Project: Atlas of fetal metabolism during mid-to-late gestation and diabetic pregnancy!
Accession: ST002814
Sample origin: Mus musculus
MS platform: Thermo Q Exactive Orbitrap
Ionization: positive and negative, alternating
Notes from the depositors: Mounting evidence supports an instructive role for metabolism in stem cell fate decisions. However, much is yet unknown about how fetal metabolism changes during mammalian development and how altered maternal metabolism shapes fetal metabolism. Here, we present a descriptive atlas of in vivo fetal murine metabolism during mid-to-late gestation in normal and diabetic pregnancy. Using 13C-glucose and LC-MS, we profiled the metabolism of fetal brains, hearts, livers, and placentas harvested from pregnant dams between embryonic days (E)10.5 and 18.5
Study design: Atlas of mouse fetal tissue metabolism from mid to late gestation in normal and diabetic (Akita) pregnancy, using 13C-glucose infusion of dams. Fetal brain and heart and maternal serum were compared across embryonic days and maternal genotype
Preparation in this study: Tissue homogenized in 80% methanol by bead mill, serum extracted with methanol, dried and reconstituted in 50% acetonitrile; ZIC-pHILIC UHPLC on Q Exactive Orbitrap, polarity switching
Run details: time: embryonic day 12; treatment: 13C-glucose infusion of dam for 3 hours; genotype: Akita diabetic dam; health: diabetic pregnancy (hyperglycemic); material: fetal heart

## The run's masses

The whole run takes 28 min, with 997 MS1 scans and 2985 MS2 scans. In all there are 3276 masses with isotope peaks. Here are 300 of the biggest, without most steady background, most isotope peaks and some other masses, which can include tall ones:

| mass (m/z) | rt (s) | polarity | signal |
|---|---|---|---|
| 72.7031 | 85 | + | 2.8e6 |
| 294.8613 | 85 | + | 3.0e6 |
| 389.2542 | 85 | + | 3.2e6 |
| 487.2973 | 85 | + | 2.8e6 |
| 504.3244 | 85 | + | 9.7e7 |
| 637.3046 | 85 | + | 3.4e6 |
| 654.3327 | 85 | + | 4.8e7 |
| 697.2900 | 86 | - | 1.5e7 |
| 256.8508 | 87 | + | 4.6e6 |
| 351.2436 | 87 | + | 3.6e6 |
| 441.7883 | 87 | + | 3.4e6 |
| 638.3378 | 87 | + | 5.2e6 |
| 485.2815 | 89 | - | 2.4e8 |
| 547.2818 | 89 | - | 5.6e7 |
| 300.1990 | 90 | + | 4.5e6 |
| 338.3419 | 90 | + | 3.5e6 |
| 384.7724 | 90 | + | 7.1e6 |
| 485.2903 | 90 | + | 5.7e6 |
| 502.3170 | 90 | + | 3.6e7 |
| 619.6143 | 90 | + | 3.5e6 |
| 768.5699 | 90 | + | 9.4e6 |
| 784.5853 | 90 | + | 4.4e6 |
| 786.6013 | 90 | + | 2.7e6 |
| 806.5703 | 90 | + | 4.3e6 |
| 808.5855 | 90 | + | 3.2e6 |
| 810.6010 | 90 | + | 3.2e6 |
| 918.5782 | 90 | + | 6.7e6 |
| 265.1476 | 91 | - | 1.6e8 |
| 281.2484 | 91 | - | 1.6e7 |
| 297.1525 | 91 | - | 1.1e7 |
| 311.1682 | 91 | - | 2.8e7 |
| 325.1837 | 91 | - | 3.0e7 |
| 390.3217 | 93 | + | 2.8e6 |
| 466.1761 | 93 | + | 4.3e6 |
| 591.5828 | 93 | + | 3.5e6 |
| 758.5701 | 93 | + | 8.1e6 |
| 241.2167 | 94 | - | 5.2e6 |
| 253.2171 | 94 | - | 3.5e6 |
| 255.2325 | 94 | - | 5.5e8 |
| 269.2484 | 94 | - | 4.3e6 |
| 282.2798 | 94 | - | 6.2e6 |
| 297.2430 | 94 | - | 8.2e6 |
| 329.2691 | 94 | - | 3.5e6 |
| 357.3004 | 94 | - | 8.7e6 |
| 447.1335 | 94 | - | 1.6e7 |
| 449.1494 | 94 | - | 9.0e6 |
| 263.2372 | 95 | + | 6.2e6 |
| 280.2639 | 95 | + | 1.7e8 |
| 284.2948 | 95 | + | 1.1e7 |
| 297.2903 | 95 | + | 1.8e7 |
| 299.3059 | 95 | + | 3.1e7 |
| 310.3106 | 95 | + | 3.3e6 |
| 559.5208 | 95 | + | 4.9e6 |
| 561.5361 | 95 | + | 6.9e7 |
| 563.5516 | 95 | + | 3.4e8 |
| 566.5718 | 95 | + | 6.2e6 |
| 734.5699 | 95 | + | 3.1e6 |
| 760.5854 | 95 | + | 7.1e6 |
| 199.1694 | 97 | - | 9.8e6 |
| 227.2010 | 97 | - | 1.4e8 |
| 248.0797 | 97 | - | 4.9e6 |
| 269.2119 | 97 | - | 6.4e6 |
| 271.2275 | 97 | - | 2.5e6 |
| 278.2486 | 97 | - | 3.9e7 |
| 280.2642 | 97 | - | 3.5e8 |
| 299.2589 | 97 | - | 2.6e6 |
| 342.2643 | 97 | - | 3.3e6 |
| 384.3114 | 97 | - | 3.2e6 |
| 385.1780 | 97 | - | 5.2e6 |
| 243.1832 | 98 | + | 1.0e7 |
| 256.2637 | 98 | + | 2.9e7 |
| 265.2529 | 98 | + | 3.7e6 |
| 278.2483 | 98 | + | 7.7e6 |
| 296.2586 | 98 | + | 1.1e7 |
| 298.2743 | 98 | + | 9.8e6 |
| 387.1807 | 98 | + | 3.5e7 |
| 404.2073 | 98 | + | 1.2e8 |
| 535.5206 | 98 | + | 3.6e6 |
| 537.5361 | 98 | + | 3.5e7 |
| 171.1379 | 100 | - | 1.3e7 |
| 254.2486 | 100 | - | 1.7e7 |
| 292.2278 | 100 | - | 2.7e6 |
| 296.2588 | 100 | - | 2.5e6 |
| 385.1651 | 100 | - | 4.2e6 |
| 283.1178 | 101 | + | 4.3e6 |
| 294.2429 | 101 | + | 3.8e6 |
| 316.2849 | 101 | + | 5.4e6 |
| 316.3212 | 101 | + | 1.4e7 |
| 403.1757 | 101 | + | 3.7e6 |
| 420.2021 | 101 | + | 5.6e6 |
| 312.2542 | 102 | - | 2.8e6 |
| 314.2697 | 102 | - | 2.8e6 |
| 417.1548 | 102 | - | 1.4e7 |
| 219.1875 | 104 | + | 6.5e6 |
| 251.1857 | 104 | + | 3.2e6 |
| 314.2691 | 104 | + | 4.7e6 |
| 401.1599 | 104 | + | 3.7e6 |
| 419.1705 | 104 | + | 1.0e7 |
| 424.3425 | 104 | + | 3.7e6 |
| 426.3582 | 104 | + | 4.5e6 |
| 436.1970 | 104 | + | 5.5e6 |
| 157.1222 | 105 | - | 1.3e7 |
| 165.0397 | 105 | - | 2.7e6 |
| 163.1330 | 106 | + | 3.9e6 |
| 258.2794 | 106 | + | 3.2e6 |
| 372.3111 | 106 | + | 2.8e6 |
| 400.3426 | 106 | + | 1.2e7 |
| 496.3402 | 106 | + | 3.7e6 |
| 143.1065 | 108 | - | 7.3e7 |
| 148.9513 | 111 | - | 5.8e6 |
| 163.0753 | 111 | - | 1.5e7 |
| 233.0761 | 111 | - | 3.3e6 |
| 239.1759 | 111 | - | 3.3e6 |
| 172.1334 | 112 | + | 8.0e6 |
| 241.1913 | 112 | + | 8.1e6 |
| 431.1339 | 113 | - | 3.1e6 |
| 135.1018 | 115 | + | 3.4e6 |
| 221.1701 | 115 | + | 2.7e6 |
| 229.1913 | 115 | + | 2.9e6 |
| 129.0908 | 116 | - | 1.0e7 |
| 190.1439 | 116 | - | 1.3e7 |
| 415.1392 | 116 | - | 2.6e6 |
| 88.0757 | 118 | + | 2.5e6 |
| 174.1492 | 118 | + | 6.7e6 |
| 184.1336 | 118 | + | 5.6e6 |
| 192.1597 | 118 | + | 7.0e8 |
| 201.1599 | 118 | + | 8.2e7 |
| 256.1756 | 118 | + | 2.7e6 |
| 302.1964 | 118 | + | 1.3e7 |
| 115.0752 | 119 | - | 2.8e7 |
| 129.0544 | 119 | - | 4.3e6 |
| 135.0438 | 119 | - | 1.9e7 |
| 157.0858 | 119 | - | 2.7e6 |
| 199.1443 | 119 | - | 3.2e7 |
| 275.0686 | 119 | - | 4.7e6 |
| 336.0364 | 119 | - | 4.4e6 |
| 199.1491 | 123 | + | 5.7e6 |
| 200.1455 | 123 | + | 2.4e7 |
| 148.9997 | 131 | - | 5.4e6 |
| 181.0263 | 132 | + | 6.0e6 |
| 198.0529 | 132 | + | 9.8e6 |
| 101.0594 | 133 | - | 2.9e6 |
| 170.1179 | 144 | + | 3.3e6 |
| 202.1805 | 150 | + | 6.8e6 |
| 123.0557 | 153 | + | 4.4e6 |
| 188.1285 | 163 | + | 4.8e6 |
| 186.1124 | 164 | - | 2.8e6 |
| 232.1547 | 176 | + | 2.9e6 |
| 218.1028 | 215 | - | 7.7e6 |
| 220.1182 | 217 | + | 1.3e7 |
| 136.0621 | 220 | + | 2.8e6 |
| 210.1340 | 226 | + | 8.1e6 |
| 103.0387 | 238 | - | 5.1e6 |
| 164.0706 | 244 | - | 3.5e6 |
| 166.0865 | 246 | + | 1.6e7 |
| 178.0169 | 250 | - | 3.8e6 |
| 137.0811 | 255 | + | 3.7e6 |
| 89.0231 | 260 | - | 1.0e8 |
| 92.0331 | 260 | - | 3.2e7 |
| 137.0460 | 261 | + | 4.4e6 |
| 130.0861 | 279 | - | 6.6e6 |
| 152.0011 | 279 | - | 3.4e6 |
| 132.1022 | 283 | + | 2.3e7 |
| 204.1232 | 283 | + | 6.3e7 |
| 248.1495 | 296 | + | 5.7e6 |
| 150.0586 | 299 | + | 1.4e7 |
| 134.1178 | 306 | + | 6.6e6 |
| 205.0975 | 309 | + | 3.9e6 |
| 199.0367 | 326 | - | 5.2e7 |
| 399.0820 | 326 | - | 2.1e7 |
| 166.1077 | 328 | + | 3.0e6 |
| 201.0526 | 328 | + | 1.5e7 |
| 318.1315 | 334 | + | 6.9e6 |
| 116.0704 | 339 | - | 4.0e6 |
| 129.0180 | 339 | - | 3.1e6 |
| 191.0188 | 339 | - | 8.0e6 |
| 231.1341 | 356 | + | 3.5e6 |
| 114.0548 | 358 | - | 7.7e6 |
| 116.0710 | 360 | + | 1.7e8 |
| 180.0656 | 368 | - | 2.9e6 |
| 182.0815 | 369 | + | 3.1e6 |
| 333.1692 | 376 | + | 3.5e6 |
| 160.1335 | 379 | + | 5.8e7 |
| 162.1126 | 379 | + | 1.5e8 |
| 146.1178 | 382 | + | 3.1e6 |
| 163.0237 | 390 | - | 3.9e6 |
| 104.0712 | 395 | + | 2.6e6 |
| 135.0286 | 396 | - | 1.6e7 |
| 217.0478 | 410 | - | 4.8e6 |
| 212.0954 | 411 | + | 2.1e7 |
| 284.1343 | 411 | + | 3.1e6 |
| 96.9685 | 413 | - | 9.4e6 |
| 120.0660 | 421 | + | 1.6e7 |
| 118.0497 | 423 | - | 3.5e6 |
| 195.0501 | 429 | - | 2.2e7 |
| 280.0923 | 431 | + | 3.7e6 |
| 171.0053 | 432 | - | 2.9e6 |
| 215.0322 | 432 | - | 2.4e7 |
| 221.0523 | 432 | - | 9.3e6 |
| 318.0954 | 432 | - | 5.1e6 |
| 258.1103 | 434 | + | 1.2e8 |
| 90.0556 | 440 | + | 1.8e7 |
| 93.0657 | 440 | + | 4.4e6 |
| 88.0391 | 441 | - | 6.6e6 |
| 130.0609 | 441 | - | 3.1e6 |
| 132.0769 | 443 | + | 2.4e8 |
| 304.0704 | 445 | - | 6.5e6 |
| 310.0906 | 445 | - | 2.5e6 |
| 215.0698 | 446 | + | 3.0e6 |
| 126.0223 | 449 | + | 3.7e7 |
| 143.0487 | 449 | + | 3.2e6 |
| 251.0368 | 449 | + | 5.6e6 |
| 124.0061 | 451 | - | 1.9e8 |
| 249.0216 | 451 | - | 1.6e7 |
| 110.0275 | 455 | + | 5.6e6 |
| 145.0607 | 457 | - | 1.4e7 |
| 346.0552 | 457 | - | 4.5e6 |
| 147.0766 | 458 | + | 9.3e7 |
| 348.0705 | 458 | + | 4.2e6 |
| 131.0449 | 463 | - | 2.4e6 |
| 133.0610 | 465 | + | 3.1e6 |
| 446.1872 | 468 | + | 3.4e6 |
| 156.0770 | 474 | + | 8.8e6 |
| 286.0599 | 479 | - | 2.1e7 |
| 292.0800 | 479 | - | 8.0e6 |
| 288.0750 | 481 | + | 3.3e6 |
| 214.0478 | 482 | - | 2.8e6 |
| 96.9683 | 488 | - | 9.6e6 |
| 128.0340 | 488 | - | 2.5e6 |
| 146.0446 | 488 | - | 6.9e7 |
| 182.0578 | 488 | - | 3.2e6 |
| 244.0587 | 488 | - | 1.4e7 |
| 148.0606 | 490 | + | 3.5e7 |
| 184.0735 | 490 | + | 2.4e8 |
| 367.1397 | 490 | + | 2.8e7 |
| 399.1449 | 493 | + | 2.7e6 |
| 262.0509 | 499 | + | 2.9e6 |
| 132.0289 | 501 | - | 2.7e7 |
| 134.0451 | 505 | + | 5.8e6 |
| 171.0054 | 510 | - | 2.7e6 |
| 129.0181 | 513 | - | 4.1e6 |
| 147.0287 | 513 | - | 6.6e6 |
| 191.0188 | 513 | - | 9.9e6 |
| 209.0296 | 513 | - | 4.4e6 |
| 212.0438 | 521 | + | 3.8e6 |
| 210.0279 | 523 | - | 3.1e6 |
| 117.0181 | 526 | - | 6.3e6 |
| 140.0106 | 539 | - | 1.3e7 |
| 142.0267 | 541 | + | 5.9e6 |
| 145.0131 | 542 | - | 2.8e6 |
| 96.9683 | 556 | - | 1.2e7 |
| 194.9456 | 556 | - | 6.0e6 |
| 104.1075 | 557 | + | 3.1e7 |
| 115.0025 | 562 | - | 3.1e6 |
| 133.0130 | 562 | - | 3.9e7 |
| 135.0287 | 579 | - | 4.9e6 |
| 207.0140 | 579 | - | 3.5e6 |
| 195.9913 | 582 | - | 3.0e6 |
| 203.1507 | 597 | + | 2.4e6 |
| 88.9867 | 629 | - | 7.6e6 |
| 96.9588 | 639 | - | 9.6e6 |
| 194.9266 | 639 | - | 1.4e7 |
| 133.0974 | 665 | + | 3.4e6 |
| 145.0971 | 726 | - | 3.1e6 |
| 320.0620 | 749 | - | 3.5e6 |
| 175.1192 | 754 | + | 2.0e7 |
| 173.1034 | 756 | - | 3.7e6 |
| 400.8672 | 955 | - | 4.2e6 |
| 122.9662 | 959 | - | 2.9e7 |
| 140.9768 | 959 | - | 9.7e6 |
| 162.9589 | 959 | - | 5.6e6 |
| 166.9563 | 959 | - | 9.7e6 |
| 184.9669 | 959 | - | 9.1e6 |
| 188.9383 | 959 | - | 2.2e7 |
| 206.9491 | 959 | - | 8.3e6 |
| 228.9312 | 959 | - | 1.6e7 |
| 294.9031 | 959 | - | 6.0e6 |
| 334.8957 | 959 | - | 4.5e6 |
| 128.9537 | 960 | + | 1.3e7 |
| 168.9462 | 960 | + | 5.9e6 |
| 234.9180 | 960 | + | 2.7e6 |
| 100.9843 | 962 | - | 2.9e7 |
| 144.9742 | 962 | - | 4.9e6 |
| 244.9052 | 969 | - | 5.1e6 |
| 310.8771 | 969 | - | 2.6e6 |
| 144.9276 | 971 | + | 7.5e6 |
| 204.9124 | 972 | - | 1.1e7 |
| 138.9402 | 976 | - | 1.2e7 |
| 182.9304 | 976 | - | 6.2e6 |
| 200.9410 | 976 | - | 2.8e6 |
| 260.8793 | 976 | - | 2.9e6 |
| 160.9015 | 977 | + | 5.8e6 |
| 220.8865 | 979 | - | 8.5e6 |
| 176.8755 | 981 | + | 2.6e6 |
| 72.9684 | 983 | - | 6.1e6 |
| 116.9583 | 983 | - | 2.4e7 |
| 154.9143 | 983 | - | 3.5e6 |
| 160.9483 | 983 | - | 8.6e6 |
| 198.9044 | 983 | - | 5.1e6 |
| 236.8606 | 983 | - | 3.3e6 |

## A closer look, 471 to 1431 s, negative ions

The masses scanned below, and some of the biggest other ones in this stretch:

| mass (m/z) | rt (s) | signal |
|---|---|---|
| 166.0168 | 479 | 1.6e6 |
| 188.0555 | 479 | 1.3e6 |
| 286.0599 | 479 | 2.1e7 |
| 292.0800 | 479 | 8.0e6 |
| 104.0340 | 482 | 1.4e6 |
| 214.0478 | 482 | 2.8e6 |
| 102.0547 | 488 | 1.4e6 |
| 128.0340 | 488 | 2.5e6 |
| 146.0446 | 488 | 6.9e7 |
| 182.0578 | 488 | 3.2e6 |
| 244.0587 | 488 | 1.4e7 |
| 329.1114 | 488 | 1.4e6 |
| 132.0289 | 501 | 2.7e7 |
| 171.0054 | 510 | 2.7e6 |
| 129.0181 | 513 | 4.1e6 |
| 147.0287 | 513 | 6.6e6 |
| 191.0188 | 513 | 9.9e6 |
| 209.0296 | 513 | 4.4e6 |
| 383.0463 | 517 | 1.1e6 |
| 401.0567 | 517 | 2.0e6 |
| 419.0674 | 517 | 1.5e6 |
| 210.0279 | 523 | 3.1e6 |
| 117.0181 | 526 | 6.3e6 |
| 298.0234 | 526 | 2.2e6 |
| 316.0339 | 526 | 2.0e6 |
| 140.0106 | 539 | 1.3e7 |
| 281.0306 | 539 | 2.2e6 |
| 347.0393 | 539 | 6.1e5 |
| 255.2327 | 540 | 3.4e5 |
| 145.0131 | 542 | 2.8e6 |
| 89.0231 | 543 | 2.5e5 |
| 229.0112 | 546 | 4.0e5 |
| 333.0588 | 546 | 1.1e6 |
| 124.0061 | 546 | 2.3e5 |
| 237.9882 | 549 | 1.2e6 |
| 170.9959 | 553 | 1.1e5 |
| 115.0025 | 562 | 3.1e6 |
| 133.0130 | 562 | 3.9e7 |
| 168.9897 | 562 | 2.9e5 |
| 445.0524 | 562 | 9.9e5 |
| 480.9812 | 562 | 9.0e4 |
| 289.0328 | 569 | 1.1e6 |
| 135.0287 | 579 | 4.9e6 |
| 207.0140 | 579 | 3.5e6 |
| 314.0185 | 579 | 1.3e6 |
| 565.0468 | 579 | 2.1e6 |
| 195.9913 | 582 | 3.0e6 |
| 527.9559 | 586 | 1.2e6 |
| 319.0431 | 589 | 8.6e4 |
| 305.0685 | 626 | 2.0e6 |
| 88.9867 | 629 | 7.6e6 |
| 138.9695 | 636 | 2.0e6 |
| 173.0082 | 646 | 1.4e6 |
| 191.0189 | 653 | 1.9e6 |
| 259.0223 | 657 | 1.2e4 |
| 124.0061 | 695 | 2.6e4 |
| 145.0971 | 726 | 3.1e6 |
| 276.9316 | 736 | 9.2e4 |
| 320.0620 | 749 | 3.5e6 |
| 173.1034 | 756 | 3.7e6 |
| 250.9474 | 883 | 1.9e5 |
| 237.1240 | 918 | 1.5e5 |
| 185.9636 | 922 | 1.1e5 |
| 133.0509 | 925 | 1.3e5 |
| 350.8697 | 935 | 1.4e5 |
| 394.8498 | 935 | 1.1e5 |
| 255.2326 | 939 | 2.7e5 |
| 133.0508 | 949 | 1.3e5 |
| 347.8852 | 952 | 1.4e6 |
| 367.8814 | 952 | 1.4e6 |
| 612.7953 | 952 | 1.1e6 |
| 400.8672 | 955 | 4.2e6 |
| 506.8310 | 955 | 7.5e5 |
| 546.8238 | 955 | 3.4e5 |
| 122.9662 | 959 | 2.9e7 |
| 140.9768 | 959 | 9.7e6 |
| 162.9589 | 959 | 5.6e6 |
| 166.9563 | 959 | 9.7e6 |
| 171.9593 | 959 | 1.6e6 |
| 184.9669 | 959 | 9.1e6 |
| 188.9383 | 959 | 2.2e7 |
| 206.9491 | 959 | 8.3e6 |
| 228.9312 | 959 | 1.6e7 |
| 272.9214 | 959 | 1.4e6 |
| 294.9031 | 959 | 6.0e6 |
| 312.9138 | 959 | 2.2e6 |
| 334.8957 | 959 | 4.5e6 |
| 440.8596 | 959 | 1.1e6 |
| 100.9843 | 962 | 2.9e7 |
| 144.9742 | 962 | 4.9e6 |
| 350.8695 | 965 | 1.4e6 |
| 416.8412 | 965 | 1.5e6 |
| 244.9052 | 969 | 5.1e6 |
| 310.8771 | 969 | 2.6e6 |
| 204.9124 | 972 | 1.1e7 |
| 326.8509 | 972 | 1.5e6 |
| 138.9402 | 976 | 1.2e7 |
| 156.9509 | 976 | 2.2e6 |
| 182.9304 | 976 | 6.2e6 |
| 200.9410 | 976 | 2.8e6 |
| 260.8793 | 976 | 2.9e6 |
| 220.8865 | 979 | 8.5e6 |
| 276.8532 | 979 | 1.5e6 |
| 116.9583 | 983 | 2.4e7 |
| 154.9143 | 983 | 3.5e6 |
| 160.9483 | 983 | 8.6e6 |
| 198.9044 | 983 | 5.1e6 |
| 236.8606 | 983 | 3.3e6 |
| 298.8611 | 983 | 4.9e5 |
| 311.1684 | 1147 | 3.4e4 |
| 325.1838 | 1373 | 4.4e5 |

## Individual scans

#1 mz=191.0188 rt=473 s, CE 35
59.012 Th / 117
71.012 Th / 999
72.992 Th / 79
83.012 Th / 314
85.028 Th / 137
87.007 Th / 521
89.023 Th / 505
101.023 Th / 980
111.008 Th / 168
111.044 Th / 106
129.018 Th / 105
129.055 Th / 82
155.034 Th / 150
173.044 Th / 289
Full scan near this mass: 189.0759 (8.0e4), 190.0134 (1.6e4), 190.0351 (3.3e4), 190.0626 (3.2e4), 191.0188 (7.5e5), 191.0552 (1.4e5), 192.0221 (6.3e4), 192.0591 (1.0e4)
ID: Tentative composition C6H7O7-. A better scan would help confirm this.

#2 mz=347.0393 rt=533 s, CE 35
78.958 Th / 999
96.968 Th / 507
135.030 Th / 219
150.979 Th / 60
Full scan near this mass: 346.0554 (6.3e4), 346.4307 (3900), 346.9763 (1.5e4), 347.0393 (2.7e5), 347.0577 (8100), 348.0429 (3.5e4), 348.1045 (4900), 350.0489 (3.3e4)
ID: Tentative composition C10H12N4O8P-. A better scan would help confirm this.

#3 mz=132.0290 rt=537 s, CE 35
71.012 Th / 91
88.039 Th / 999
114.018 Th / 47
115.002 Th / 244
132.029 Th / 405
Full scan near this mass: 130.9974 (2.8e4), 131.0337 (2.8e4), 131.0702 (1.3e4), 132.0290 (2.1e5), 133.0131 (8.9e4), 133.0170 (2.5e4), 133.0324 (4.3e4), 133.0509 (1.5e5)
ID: Mass differences fit NH3 to 115.002, CO2 to 88.039. No confident formula. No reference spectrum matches.

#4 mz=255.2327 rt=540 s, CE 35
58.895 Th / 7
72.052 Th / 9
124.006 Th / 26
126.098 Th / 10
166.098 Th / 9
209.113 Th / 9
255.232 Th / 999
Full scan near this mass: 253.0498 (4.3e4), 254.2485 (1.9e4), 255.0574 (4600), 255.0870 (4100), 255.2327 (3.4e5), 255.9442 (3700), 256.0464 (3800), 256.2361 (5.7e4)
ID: Tentative composition C16H31O2-.

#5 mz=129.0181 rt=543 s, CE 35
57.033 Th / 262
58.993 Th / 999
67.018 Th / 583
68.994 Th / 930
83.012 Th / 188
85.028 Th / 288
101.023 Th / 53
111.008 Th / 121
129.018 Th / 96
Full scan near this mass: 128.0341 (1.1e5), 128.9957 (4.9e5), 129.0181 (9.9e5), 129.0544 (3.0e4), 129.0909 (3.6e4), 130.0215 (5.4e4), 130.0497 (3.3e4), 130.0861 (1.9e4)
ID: Mass differences fit H2O to 111.008, CO2 to 85.028, CH2O2 to 83.012. No confident formula. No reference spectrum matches.

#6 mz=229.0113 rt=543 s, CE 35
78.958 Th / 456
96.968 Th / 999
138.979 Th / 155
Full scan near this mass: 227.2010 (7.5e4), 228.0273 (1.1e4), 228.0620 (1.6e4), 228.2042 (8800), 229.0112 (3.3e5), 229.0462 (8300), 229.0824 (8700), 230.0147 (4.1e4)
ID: Composition C5H10O8P-; not identified further. A better scan would help confirm this.

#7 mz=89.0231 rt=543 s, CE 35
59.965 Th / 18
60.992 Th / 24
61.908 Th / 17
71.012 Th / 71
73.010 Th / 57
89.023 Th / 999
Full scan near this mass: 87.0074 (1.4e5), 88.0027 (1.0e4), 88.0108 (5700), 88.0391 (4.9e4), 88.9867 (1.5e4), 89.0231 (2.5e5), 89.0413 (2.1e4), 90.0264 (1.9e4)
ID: Mass differences fit H2O to 71.012, C2H4 to 60.992. No confident formula. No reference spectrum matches.

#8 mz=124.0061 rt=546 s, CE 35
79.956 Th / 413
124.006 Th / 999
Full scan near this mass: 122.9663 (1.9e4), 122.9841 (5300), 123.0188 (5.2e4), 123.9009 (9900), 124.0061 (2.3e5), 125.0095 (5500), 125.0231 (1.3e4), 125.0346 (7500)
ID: Likely inorganic or metal-containing ion. A better scan would help confirm this.

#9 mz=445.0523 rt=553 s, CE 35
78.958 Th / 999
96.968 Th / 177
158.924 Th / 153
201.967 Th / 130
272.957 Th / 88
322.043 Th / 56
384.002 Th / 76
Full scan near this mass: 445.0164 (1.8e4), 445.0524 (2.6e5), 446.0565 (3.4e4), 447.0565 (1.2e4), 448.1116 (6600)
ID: [M-H]- of C11H20N4O11P2, probably Cdp-ethanolamine, NCCOP(=O)(O)OP(=O)(O)OCC1OC(n2ccc(N)nc2=O)C(O)C1O.

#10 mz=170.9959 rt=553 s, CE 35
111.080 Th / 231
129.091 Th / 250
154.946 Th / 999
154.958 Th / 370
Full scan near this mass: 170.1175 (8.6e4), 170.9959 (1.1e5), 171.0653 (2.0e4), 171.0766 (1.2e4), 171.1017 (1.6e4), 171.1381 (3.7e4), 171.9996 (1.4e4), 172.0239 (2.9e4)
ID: Likely inorganic or metal-containing ion. The spectrum may be mixed.

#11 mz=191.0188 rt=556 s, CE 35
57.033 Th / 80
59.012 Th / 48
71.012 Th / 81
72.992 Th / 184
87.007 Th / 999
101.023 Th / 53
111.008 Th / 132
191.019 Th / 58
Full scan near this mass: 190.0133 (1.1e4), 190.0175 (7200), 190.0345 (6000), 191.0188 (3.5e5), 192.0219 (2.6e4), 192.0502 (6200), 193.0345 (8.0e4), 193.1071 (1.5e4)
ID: Composition C6H7O7-; not identified further.

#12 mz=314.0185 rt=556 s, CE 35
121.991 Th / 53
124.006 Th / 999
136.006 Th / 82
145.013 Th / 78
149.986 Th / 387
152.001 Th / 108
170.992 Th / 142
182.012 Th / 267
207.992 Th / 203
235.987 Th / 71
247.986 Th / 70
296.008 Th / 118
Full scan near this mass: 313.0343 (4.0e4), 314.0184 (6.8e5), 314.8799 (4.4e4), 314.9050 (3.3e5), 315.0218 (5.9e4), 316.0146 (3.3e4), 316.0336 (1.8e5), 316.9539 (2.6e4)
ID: Composition C8H12NO10S-; not identified further. A better scan would help confirm this.

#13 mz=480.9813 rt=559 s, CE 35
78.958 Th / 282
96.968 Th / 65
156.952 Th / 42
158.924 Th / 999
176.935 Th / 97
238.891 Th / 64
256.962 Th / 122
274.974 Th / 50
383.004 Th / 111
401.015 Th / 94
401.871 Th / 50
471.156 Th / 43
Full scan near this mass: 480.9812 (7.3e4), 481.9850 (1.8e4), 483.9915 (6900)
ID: [M-H]- of C10H17N2O14P3; best candidate, uncertain: TTP, Cc1cn(C2CC(O)C(COP(=O)(O)OP(=O)(O)OP(=O)(O)O)O2)c(=O)[nH]c1=O. Some main peaks are unassigned, so the spectrum may be mixed.

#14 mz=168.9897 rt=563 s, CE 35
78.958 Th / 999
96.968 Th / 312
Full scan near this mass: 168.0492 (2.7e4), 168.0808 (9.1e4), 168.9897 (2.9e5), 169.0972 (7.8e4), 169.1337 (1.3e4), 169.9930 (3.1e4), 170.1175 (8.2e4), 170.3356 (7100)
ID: Composition C3H6O6P-; not identified further.

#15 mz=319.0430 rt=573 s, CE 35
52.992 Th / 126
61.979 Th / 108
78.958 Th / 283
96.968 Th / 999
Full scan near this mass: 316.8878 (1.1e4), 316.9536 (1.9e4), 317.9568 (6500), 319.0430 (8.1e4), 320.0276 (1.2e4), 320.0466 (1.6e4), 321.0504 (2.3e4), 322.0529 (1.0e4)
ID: Composition C8H16O11P-; not identified further. A better scan would help confirm this.

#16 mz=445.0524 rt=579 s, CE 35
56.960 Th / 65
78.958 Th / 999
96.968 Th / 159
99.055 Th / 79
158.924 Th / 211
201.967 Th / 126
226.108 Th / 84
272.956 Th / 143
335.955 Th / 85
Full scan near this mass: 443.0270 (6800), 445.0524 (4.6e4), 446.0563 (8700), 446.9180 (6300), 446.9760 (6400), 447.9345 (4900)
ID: [M-H]- of C11H20N4O11P2, probably Cdp-ethanolamine, NCCOP(=O)(O)OP(=O)(O)OCC1OC(n2ccc(N)nc2=O)C(O)C1O.

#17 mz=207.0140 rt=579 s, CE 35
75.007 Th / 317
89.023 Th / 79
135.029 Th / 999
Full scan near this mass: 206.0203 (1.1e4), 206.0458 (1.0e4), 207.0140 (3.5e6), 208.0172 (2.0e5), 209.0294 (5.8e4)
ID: Tentative composition C6H7O8-. A better scan would help confirm this.

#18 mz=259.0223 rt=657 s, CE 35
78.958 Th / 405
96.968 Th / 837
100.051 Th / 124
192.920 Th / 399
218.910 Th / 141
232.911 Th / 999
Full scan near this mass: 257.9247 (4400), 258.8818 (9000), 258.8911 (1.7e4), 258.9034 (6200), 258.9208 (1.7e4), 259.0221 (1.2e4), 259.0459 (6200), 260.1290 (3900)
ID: Mass differences fit C6H10O5 to 96.968, C6H12O6 to 78.958. By mass alone: 100.051 C3H6N3O-. No confident formula. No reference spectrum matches. The spectrum may be mixed.

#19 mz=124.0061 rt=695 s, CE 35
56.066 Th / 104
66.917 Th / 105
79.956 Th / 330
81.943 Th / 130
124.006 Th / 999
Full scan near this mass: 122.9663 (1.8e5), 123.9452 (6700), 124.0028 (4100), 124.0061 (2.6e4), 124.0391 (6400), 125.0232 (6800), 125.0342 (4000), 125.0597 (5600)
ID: Likely inorganic or metal-containing ion.

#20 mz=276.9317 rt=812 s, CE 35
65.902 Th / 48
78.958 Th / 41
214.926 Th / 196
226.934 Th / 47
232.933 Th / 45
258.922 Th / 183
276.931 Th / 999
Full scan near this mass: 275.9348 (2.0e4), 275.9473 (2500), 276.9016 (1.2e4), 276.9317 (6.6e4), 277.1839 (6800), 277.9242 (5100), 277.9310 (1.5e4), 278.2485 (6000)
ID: Likely inorganic or metal-containing ion.

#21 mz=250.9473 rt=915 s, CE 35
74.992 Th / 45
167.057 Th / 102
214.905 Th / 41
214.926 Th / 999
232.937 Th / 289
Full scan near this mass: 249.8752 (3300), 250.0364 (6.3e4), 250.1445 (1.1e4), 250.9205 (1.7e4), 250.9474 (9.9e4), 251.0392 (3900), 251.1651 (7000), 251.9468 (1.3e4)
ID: Likely inorganic or metal-containing ion.

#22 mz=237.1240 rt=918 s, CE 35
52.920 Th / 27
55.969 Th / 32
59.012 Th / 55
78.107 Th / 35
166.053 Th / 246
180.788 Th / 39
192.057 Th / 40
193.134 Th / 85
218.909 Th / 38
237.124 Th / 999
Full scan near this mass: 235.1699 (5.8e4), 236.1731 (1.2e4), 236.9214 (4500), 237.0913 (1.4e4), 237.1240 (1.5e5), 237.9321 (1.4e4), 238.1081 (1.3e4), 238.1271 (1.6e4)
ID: Tentative composition C12H17N2O3-. A better scan would help confirm this.

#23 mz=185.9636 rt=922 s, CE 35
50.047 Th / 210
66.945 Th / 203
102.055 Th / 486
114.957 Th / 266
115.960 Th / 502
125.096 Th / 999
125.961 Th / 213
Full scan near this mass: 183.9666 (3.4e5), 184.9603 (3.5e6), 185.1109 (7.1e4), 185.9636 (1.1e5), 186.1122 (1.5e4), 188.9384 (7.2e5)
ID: Likely inorganic or metal-containing ion. A better scan would help confirm this.

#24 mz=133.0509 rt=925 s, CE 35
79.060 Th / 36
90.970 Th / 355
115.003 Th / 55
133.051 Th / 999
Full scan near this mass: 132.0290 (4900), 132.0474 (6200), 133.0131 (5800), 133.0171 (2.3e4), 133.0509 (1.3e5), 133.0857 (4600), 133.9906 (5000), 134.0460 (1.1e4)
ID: Tentative composition C5H9O4-.

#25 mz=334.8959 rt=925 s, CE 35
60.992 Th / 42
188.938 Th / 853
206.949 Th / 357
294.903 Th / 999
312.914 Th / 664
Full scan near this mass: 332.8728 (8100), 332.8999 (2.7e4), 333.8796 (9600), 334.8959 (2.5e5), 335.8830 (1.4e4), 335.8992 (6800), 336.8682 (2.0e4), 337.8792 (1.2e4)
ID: Likely inorganic or metal-containing ion.

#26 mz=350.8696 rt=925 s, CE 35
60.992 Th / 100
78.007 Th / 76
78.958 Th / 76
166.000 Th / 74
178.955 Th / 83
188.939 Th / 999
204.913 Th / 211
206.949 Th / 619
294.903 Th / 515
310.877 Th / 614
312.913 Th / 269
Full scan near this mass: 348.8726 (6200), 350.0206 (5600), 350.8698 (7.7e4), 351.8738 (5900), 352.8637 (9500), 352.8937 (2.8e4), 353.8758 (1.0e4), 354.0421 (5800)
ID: Likely inorganic or metal-containing ion.

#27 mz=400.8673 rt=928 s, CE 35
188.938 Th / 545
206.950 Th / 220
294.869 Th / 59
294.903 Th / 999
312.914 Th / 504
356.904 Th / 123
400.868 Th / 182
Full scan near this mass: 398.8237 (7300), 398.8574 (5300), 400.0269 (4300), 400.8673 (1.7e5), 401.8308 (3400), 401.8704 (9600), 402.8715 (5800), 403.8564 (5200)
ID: Likely inorganic or metal-containing ion.

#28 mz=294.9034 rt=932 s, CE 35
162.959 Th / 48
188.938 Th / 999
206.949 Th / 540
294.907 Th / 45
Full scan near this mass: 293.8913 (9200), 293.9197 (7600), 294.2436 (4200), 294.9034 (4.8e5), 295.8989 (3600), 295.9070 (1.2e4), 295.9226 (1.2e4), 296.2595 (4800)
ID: Likely inorganic or metal-containing ion.

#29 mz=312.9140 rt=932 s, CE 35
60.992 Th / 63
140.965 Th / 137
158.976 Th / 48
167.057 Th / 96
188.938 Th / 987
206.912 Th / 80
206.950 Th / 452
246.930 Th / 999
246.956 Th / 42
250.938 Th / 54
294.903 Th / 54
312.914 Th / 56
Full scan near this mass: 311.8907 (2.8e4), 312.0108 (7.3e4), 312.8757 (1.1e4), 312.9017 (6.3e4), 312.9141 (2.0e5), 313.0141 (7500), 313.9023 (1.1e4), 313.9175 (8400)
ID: Likely inorganic or metal-containing ion.

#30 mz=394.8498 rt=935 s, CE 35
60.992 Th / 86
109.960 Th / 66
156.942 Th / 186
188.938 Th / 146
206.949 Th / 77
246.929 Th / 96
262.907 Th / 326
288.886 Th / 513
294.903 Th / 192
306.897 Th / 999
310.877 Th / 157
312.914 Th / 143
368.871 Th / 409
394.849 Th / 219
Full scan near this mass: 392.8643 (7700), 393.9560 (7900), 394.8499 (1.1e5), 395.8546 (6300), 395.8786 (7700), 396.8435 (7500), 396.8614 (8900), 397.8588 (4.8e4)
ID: Likely inorganic or metal-containing ion.

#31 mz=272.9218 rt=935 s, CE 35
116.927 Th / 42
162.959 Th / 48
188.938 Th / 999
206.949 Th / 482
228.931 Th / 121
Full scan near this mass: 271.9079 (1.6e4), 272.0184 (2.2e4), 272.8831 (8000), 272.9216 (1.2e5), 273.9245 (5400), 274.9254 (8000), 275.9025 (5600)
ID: Likely inorganic or metal-containing ion.

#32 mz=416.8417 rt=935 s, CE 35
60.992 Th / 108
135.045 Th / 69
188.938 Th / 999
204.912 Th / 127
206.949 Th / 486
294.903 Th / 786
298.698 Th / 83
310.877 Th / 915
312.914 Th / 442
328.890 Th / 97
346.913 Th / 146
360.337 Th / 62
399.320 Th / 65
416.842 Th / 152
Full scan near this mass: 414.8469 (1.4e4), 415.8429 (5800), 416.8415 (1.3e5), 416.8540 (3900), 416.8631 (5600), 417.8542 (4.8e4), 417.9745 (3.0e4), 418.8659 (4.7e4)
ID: Likely inorganic or metal-containing ion.

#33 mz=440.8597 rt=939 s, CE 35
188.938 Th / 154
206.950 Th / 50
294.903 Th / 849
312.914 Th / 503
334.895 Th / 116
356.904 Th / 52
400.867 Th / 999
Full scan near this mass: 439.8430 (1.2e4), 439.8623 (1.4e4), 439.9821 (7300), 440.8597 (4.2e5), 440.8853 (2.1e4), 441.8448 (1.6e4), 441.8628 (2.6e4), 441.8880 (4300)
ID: Likely inorganic or metal-containing ion.

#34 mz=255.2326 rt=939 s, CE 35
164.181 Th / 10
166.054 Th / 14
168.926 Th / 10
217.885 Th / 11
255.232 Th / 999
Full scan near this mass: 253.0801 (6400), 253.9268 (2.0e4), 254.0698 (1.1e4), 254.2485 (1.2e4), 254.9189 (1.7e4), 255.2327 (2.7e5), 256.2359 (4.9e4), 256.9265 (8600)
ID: Tentative composition C16H31O2-.

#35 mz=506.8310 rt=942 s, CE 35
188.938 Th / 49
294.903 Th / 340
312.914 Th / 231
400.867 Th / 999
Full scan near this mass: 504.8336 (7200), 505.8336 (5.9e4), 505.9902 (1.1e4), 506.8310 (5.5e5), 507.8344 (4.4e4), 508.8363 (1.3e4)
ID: Likely inorganic or metal-containing ion.

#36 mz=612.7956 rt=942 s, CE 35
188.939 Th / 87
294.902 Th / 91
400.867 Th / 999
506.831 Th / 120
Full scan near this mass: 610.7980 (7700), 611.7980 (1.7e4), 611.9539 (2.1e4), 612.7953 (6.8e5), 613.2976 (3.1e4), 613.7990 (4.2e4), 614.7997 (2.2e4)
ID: Likely inorganic or metal-containing ion.

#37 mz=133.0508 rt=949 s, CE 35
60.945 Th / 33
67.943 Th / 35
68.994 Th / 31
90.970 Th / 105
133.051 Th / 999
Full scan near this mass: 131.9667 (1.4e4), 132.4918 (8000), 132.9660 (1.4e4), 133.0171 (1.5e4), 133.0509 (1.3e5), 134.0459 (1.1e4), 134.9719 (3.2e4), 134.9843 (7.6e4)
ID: Composition C5H9O4-; not identified further.

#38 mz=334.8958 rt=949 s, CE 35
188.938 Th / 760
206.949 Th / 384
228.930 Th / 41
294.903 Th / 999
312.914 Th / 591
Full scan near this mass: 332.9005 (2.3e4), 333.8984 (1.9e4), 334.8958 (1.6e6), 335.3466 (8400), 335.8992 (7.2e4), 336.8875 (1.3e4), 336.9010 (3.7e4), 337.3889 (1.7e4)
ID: Likely inorganic or metal-containing ion.

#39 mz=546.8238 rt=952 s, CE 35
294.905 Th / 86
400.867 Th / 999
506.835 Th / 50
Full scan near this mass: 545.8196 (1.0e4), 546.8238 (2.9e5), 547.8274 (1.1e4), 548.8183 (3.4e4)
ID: Likely inorganic or metal-containing ion.

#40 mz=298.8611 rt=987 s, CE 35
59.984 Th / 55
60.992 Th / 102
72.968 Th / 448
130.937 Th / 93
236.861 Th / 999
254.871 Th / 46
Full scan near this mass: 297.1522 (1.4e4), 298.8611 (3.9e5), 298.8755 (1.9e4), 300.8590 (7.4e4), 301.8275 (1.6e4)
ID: Likely inorganic or metal-containing ion.

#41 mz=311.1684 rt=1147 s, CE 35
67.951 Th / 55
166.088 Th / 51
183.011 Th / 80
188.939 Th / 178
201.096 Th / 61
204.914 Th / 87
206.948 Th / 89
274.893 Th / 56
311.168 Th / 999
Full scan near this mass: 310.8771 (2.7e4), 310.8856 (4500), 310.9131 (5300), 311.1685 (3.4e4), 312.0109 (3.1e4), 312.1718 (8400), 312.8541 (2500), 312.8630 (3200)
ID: Ion C17H27O3S-, likely [M-H]- of C17H28O3S; structure open. The spectrum may be mixed.

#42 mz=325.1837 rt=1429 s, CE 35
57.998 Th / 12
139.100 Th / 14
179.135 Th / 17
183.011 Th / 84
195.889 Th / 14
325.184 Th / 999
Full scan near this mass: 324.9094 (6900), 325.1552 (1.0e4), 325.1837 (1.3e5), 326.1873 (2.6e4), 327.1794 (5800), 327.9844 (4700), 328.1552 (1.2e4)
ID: Tentative composition C18H29O3S-.

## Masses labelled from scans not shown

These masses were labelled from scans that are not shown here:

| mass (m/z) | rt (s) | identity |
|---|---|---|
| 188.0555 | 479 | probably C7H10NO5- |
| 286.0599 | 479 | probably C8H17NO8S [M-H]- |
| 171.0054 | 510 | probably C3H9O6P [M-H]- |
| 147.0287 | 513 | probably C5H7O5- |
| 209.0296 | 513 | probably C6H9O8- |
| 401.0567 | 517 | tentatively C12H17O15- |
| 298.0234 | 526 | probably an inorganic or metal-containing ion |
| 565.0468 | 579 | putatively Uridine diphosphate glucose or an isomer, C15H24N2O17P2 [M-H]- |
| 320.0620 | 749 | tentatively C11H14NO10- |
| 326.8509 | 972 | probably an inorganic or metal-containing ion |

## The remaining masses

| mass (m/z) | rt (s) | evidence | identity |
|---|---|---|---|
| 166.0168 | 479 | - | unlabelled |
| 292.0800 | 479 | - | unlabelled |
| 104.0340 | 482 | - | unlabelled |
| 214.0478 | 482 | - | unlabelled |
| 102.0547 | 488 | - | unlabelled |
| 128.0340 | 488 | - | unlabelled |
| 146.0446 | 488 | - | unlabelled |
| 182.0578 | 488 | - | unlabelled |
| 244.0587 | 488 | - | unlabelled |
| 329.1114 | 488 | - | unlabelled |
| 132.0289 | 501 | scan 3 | unlabelled |
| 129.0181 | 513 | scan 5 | unlabelled |
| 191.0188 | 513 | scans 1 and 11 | tentatively C6H7O7- |
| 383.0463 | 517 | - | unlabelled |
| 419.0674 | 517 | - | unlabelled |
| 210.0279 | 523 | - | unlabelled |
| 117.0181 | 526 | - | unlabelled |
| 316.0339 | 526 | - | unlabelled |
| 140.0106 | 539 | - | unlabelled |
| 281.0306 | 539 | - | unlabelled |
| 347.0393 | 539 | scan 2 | tentatively C10H12N4O8P- |
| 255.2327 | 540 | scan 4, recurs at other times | tentatively C16H31O2- (perhaps background, or a peak's tail) |
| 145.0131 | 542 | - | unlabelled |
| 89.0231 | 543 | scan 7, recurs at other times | unlabelled (perhaps background, or a peak's tail) |
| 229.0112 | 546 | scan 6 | probably C5H10O8P- |
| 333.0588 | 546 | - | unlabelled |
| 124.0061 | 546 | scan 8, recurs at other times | probably an inorganic or metal-containing ion (perhaps background, or a peak's tail) |
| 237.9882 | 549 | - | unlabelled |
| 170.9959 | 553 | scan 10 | probably an inorganic or metal-containing ion |
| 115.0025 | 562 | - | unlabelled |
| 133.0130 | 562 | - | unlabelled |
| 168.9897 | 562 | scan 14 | probably C3H6O6P- |
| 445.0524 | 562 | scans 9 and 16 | likely Cdp-ethanolamine, C11H20N4O11P2 [M-H]- |
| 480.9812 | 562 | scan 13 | tentatively TTP, C10H17N2O14P3 [M-H]- (the spectrum may be mixed) |
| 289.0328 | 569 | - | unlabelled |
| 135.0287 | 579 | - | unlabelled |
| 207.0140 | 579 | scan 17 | tentatively C6H7O8- |
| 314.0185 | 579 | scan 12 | probably C8H12NO10S- |
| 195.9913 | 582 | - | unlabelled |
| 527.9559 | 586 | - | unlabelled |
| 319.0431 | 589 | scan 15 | probably C8H16O11P- |
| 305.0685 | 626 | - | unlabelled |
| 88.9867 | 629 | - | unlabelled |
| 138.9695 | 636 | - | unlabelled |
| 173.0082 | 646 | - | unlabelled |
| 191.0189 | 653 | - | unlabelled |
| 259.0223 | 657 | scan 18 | unlabelled |
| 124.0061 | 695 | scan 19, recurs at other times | probably an inorganic or metal-containing ion (perhaps background, or a peak's tail) |
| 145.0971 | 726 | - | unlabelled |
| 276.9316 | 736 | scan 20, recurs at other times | probably an inorganic or metal-containing ion (perhaps background, or a peak's tail) |
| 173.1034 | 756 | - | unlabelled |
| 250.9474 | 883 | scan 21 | probably an inorganic or metal-containing ion |
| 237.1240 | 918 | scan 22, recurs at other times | tentatively C12H17N2O3- (perhaps background, or a peak's tail) |
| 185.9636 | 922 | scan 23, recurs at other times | probably an inorganic or metal-containing ion (perhaps background, or a peak's tail) |
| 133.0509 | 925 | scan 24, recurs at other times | tentatively C5H9O4- (perhaps background, or a peak's tail) |
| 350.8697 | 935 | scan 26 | probably an inorganic or metal-containing ion |
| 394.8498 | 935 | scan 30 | probably an inorganic or metal-containing ion |
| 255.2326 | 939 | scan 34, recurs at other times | tentatively C16H31O2- (perhaps background, or a peak's tail) |
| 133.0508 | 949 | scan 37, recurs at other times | probably C5H9O4- (perhaps background, or a peak's tail) |
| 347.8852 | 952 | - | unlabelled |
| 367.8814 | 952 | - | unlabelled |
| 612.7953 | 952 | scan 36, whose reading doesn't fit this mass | unlabelled |
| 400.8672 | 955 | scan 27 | probably an inorganic or metal-containing ion |
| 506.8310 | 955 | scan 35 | probably an inorganic or metal-containing ion |
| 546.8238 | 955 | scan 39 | probably an inorganic or metal-containing ion |
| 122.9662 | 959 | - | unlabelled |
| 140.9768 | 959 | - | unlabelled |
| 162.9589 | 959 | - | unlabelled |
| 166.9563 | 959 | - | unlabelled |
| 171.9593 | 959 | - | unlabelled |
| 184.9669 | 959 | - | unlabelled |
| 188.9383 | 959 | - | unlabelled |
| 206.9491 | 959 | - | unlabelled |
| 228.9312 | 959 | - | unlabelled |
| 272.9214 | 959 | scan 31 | probably an inorganic or metal-containing ion |
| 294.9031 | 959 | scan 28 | probably an inorganic or metal-containing ion |
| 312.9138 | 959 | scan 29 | probably an inorganic or metal-containing ion |
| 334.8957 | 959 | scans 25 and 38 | probably an inorganic or metal-containing ion |
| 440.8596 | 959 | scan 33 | probably an inorganic or metal-containing ion |
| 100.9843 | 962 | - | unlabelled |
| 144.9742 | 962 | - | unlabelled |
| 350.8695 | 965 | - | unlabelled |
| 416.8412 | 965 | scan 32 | probably an inorganic or metal-containing ion |
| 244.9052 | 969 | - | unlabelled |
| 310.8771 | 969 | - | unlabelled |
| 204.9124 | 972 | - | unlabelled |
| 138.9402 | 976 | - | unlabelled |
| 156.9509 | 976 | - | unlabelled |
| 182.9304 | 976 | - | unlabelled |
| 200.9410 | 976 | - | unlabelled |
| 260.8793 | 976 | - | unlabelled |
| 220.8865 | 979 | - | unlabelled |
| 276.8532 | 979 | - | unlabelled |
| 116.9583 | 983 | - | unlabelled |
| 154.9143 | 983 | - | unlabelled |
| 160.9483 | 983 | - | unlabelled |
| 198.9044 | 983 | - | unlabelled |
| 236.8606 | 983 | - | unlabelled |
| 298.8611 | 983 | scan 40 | probably an inorganic or metal-containing ion |
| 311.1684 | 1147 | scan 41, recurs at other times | probably C17H28O3S [M-H]- (the spectrum may be mixed) (perhaps background, or a peak's tail) |
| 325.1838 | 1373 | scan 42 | tentatively C18H29O3S- |